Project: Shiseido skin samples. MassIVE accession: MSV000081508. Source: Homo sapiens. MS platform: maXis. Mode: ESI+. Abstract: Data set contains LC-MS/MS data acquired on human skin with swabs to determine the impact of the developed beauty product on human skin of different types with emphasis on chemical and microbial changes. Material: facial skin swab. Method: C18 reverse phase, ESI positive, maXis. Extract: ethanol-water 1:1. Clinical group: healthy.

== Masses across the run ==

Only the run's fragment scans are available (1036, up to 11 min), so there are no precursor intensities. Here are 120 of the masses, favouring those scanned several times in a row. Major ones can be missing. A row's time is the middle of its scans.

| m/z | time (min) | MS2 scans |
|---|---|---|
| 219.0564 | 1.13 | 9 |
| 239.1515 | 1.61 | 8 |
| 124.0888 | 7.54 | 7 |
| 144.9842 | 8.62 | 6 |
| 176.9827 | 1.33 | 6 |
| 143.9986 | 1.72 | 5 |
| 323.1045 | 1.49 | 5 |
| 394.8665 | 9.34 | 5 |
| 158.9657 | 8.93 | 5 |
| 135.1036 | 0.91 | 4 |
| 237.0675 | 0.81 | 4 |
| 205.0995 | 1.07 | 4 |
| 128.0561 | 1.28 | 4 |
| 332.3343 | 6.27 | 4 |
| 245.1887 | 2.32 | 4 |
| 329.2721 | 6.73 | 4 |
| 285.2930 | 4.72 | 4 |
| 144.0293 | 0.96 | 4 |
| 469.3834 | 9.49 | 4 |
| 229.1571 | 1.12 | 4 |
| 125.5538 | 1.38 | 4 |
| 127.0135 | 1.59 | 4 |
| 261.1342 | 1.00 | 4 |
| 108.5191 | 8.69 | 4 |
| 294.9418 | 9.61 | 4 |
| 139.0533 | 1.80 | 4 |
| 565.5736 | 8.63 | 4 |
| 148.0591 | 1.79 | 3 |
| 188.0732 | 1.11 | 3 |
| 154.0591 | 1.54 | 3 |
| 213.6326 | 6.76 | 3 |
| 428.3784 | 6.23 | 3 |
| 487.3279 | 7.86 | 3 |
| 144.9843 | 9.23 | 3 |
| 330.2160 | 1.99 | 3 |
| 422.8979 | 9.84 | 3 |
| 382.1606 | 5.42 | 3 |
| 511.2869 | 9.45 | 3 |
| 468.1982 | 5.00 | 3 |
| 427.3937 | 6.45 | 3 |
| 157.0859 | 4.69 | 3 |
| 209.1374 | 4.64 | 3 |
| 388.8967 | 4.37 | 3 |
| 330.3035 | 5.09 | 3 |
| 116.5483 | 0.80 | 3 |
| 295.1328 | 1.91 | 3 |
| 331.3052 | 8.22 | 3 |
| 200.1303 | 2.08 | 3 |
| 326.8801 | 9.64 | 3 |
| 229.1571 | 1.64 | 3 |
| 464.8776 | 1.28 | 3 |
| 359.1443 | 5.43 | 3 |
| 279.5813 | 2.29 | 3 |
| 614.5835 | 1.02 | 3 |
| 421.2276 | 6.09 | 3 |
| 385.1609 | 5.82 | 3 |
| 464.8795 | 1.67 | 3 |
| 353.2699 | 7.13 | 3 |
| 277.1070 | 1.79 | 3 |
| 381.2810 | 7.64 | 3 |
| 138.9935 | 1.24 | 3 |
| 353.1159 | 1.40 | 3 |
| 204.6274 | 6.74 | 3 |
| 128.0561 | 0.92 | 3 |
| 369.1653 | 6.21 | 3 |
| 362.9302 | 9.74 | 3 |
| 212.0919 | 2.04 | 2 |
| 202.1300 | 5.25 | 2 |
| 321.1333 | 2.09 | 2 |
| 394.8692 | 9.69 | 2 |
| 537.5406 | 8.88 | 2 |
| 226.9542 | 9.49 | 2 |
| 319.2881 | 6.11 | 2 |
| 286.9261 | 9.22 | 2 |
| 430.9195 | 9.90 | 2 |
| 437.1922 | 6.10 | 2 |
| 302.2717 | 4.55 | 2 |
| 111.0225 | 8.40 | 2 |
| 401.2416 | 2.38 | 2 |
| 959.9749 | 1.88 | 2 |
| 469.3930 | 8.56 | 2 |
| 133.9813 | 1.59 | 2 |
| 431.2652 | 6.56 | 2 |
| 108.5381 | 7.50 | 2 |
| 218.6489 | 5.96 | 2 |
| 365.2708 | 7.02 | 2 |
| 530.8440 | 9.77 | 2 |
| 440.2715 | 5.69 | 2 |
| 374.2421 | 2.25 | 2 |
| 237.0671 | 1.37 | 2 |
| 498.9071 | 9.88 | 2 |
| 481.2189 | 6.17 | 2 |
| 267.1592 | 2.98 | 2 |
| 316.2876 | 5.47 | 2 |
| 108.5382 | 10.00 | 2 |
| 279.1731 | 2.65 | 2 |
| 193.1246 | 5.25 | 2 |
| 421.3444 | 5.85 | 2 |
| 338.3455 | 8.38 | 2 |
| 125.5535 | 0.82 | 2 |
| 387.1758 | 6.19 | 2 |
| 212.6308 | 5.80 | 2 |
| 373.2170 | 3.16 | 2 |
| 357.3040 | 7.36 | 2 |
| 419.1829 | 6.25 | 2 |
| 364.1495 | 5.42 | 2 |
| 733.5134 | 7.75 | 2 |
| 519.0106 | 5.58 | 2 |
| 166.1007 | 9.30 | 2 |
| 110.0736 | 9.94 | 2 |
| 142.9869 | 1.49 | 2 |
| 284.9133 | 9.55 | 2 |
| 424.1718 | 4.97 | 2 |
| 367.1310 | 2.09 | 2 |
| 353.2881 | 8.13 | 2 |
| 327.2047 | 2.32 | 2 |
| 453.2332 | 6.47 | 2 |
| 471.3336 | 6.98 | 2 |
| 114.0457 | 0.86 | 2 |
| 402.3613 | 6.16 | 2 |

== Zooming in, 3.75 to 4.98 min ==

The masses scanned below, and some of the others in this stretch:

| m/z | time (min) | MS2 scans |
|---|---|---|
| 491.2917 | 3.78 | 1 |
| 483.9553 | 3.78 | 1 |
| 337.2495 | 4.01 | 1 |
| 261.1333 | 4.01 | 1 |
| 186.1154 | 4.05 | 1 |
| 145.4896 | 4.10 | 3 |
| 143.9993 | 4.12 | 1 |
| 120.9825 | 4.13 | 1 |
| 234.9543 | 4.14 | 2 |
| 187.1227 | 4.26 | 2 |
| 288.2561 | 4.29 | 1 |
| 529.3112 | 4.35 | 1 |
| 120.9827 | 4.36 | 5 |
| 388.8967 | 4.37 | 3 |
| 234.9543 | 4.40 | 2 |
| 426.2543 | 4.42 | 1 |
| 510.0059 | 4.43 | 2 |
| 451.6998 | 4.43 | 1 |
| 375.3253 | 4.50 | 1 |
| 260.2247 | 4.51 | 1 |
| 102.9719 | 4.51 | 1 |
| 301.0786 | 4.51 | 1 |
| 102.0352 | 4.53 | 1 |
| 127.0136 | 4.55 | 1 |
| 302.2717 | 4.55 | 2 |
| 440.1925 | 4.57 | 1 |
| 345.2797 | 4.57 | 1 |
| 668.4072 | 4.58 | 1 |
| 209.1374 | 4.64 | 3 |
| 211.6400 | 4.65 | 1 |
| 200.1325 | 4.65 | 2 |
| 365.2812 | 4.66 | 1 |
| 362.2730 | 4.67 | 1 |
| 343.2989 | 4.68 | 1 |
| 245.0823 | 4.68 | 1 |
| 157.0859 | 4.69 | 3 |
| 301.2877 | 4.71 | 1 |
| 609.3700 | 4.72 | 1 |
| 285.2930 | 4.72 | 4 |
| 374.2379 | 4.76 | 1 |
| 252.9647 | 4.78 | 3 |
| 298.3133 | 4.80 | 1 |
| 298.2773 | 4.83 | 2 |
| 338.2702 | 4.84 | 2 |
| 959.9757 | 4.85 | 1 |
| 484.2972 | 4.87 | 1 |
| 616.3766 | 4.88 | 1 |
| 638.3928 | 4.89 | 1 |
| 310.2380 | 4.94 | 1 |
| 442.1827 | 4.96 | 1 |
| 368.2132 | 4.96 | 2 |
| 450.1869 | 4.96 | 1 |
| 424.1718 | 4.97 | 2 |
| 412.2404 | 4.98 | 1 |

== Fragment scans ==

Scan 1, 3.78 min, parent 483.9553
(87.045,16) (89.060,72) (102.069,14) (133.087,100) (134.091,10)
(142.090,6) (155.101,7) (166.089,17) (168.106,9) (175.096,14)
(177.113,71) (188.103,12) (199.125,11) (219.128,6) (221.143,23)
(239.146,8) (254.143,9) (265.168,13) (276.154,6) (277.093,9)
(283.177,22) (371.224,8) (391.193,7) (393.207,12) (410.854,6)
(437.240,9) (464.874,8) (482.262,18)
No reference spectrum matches. No formula scored well. Low-mass fragments fit 89.060 C4H9O2+, 87.045 C4H7O2+.

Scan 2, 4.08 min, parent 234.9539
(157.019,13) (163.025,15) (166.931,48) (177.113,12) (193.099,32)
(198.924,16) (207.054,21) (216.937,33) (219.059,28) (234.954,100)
Reads as inorganic or metal-containing ion. A better scan would help confirm this.

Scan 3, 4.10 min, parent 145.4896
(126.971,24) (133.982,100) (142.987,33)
Reads as inorganic or metal-containing ion. A better scan would help confirm this.

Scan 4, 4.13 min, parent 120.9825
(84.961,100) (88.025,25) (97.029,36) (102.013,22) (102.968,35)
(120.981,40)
Reads as inorganic or metal-containing ion. A better scan would help confirm this.

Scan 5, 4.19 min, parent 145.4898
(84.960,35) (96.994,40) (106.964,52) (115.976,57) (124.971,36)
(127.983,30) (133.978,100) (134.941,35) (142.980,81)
Reads as inorganic or metal-containing ion. A better scan would help confirm this.

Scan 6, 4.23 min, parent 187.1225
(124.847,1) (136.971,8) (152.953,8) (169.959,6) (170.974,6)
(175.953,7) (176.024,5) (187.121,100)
Ion formula probably C10H16N2Na+. This ion alone may not settle the call.

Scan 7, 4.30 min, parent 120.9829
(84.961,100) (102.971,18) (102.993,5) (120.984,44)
Reads as inorganic or metal-containing ion. A better scan would help confirm this.

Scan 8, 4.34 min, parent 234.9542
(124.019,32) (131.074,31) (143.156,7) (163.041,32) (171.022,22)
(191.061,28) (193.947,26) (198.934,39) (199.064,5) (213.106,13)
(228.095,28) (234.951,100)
Reads as inorganic or metal-containing ion. A better scan would help confirm this.

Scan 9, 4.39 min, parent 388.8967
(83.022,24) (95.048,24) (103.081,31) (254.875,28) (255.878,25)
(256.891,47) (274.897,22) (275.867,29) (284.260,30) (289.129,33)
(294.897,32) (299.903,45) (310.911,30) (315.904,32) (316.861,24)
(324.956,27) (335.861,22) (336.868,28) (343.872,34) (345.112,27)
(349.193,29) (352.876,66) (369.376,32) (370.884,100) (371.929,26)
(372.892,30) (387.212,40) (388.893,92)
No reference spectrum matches. No formula scored well. Neutral losses: H2O to 370.884, 2 H2O to 352.876.

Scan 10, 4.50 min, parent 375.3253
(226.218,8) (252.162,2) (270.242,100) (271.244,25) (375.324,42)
[M+H]+ of C20H42N2O4; probably CCCCCCCCCCCC(=O)N(CCO)CCN(CCO)CCO or a near isomer.
Peak assignments: 226.218 = C14H28NO+ | 270.242 = C16H32NO2+ | 375.324 = C20H43N2O4+ precursor

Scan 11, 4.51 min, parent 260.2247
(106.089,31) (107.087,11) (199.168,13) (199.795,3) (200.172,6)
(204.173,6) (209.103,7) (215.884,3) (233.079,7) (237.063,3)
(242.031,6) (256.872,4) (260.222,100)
Composition C14H30NO3+; not identified further. A better scan would help confirm this.

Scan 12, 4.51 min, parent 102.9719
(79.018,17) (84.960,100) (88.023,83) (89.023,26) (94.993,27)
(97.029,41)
Reads as inorganic or metal-containing ion. A better scan would help confirm this.

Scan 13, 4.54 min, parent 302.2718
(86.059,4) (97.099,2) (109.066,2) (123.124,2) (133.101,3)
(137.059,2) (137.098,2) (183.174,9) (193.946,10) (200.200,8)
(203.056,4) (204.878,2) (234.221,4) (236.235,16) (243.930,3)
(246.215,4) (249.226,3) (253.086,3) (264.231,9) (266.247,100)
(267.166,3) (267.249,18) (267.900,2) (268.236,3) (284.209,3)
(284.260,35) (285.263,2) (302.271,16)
Tentatively the lipid SPB 17:1;O3 (C17H35NO3, [M+H]+).
Peak assignments: 183.174 = C12H23O+ | 200.200 = C12H26NO+ | 236.235 = C16H30N+ | 266.247 = C17H32NO+ loss of 2 H2O | 284.260 = C17H34NO2+ loss of H2O | 302.271 = C17H36NO3+ precursor

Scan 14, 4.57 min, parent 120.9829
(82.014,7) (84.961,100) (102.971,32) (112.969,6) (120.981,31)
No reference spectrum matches. No formula scored well. Neutral losses: H2O to 102.971, 2 H2O to 84.961.

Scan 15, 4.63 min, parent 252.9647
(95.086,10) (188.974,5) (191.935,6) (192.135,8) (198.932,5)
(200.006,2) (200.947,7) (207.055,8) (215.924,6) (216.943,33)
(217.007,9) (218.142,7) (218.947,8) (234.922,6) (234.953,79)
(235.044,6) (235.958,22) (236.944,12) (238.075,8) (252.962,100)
Reads as inorganic or metal-containing ion. A better scan would help confirm this.

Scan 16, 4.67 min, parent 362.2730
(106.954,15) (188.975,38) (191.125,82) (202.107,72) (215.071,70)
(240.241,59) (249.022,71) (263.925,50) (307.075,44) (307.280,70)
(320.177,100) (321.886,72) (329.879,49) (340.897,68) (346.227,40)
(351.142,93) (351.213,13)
Ion formula probably C22H36NO3+. A better scan would help confirm this. Much of the strong signal is not assigned to this ion.

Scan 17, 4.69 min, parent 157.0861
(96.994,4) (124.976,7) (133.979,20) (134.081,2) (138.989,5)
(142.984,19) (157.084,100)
Reads as inorganic or metal-containing ion.

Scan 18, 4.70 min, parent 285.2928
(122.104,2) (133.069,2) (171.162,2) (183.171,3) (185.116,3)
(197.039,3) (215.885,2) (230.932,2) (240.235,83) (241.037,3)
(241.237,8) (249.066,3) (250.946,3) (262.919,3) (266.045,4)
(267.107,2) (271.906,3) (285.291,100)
Ion formula probably C17H37N2O+. A better scan would help confirm this.
Ranked candidates for C17H36N2O [M+H]+: N-[2-(dimethylamino)ethyl]tridecanamide, CCCCCCCCCCCCC(=O)NCCN(C)C 0.17 | N-[3-(Dimethylamino)propyl]dodecanamide, CCCCCCCCCCCC(=O)NCCCN(C)C 0.07 | N-[3-(ethylamino)propyl]dodecanamide, CCCCCCCCCCCC(=O)NCCCNCC 0.03 | not listed 0.73
Peak assignments: 240.235 = C15H30NO+ loss of C2H7N | 285.291 = C17H37N2O+ precursor

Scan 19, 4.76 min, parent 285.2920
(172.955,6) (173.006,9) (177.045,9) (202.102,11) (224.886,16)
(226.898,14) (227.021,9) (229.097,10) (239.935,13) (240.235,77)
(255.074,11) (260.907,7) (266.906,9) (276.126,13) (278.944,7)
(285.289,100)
Ion formula probably C17H37N2O+. A better scan would help confirm this.

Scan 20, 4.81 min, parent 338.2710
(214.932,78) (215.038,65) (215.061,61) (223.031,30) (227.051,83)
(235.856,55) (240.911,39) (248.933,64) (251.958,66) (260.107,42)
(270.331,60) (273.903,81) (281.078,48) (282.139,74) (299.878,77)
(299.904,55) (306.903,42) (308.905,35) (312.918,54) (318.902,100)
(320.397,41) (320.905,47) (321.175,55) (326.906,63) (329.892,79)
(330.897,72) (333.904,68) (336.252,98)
Ion formula probably C18H37NNaO3+. This ion alone may not settle the call.

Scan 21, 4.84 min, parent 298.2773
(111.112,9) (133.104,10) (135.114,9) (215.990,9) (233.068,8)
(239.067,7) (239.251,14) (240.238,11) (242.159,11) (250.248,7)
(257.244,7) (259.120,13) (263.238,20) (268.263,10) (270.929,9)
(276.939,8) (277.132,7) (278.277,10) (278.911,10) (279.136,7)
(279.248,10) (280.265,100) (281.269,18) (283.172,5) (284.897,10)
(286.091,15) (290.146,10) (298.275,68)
Composition C18H36NO2+; not identified further. A better scan would help confirm this.
Peak assignments: 263.238 = C18H31O+ loss of H2O + NH3 | 268.263 = C17H34NO+ loss of CH2O | 280.265 = C18H34NO+ loss of H2O | 298.275 = C18H36NO2+ precursor

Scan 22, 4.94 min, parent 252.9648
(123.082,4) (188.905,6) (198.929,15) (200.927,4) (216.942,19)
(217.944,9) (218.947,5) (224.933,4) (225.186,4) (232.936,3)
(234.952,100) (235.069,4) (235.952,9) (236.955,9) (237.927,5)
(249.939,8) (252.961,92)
Reads as inorganic or metal-containing ion.

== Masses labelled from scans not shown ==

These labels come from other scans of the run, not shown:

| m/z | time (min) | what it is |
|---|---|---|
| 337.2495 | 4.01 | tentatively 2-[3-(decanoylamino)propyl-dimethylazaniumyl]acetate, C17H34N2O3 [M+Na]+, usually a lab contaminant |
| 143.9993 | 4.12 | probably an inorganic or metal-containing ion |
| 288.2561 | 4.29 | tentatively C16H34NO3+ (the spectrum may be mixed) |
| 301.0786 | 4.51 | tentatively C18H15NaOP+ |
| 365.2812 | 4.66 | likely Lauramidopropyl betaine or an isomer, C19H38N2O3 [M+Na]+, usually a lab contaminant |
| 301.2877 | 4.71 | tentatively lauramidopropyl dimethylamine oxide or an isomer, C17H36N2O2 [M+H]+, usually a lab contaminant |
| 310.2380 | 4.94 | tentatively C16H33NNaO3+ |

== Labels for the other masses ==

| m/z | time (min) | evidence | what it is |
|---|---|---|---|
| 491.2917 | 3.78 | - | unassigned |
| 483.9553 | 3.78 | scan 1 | unassigned |
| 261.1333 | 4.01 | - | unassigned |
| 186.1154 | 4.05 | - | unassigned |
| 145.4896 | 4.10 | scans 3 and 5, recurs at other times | probably an inorganic or metal-containing ion (perhaps background, or a peak's tail) |
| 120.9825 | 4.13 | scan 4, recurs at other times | probably an inorganic or metal-containing ion (perhaps background, or a peak's tail) |
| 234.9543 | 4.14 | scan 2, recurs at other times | probably an inorganic or metal-containing ion (perhaps background, or a peak's tail) |
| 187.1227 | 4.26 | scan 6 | tentatively C10H16N2Na+ |
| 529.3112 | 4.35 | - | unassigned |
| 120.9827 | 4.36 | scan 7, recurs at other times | probably an inorganic or metal-containing ion (perhaps background, or a peak's tail) |
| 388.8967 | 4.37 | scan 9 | unassigned |
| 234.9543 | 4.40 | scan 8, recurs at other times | probably an inorganic or metal-containing ion (perhaps background, or a peak's tail) |
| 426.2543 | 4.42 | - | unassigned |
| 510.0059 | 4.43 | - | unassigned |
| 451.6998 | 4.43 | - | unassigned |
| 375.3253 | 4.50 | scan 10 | likely CCCCCCCCCCCC(=O)N(CCO)CCN(CCO)CCO or an isomer, C20H42N2O4 [M+H]+, usually a lab contaminant |
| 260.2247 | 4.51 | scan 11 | probably C14H30NO3+ |
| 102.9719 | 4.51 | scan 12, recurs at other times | probably an inorganic or metal-containing ion (perhaps background, or a peak's tail) |
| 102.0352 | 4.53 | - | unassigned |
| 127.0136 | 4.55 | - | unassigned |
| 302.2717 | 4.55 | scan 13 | tentatively SPB 17:1;O3, C17H35NO3 [M+H]+ |
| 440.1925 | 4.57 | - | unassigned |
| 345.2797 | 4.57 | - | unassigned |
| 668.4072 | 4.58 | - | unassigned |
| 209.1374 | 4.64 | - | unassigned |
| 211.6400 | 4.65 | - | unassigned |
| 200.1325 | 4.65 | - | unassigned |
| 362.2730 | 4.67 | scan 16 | tentatively C22H36NO3+ (the spectrum may be mixed) |
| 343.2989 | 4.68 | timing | probably [M+H]+ of the molecule that gives 365.2812 (likely Lauramidopropyl betaine or an isomer), usually a lab contaminant |
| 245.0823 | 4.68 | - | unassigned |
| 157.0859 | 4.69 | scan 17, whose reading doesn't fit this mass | unassigned |
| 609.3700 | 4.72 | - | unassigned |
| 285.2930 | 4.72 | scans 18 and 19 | tentatively C17H37N2O+ |
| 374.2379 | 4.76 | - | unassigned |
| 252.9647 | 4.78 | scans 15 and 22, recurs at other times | probably an inorganic or metal-containing ion (perhaps background, or a peak's tail) |
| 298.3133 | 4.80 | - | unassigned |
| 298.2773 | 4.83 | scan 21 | probably C18H36NO2+ |
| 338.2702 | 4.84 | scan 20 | tentatively C18H37NNaO3+ |
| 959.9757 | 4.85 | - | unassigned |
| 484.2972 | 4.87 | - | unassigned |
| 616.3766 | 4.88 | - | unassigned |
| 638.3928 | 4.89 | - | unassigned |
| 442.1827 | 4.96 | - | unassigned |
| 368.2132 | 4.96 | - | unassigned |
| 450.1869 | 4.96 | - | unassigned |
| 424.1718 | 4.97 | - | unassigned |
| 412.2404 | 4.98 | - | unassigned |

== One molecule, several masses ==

- At 4.66 min, 2 masses probably come from one molecule, likely Lauramidopropyl betaine or an isomer (C19H38N2O3), usually a lab contaminant: 365.2812 [M+Na]+ and 343.2989 [M+H]+.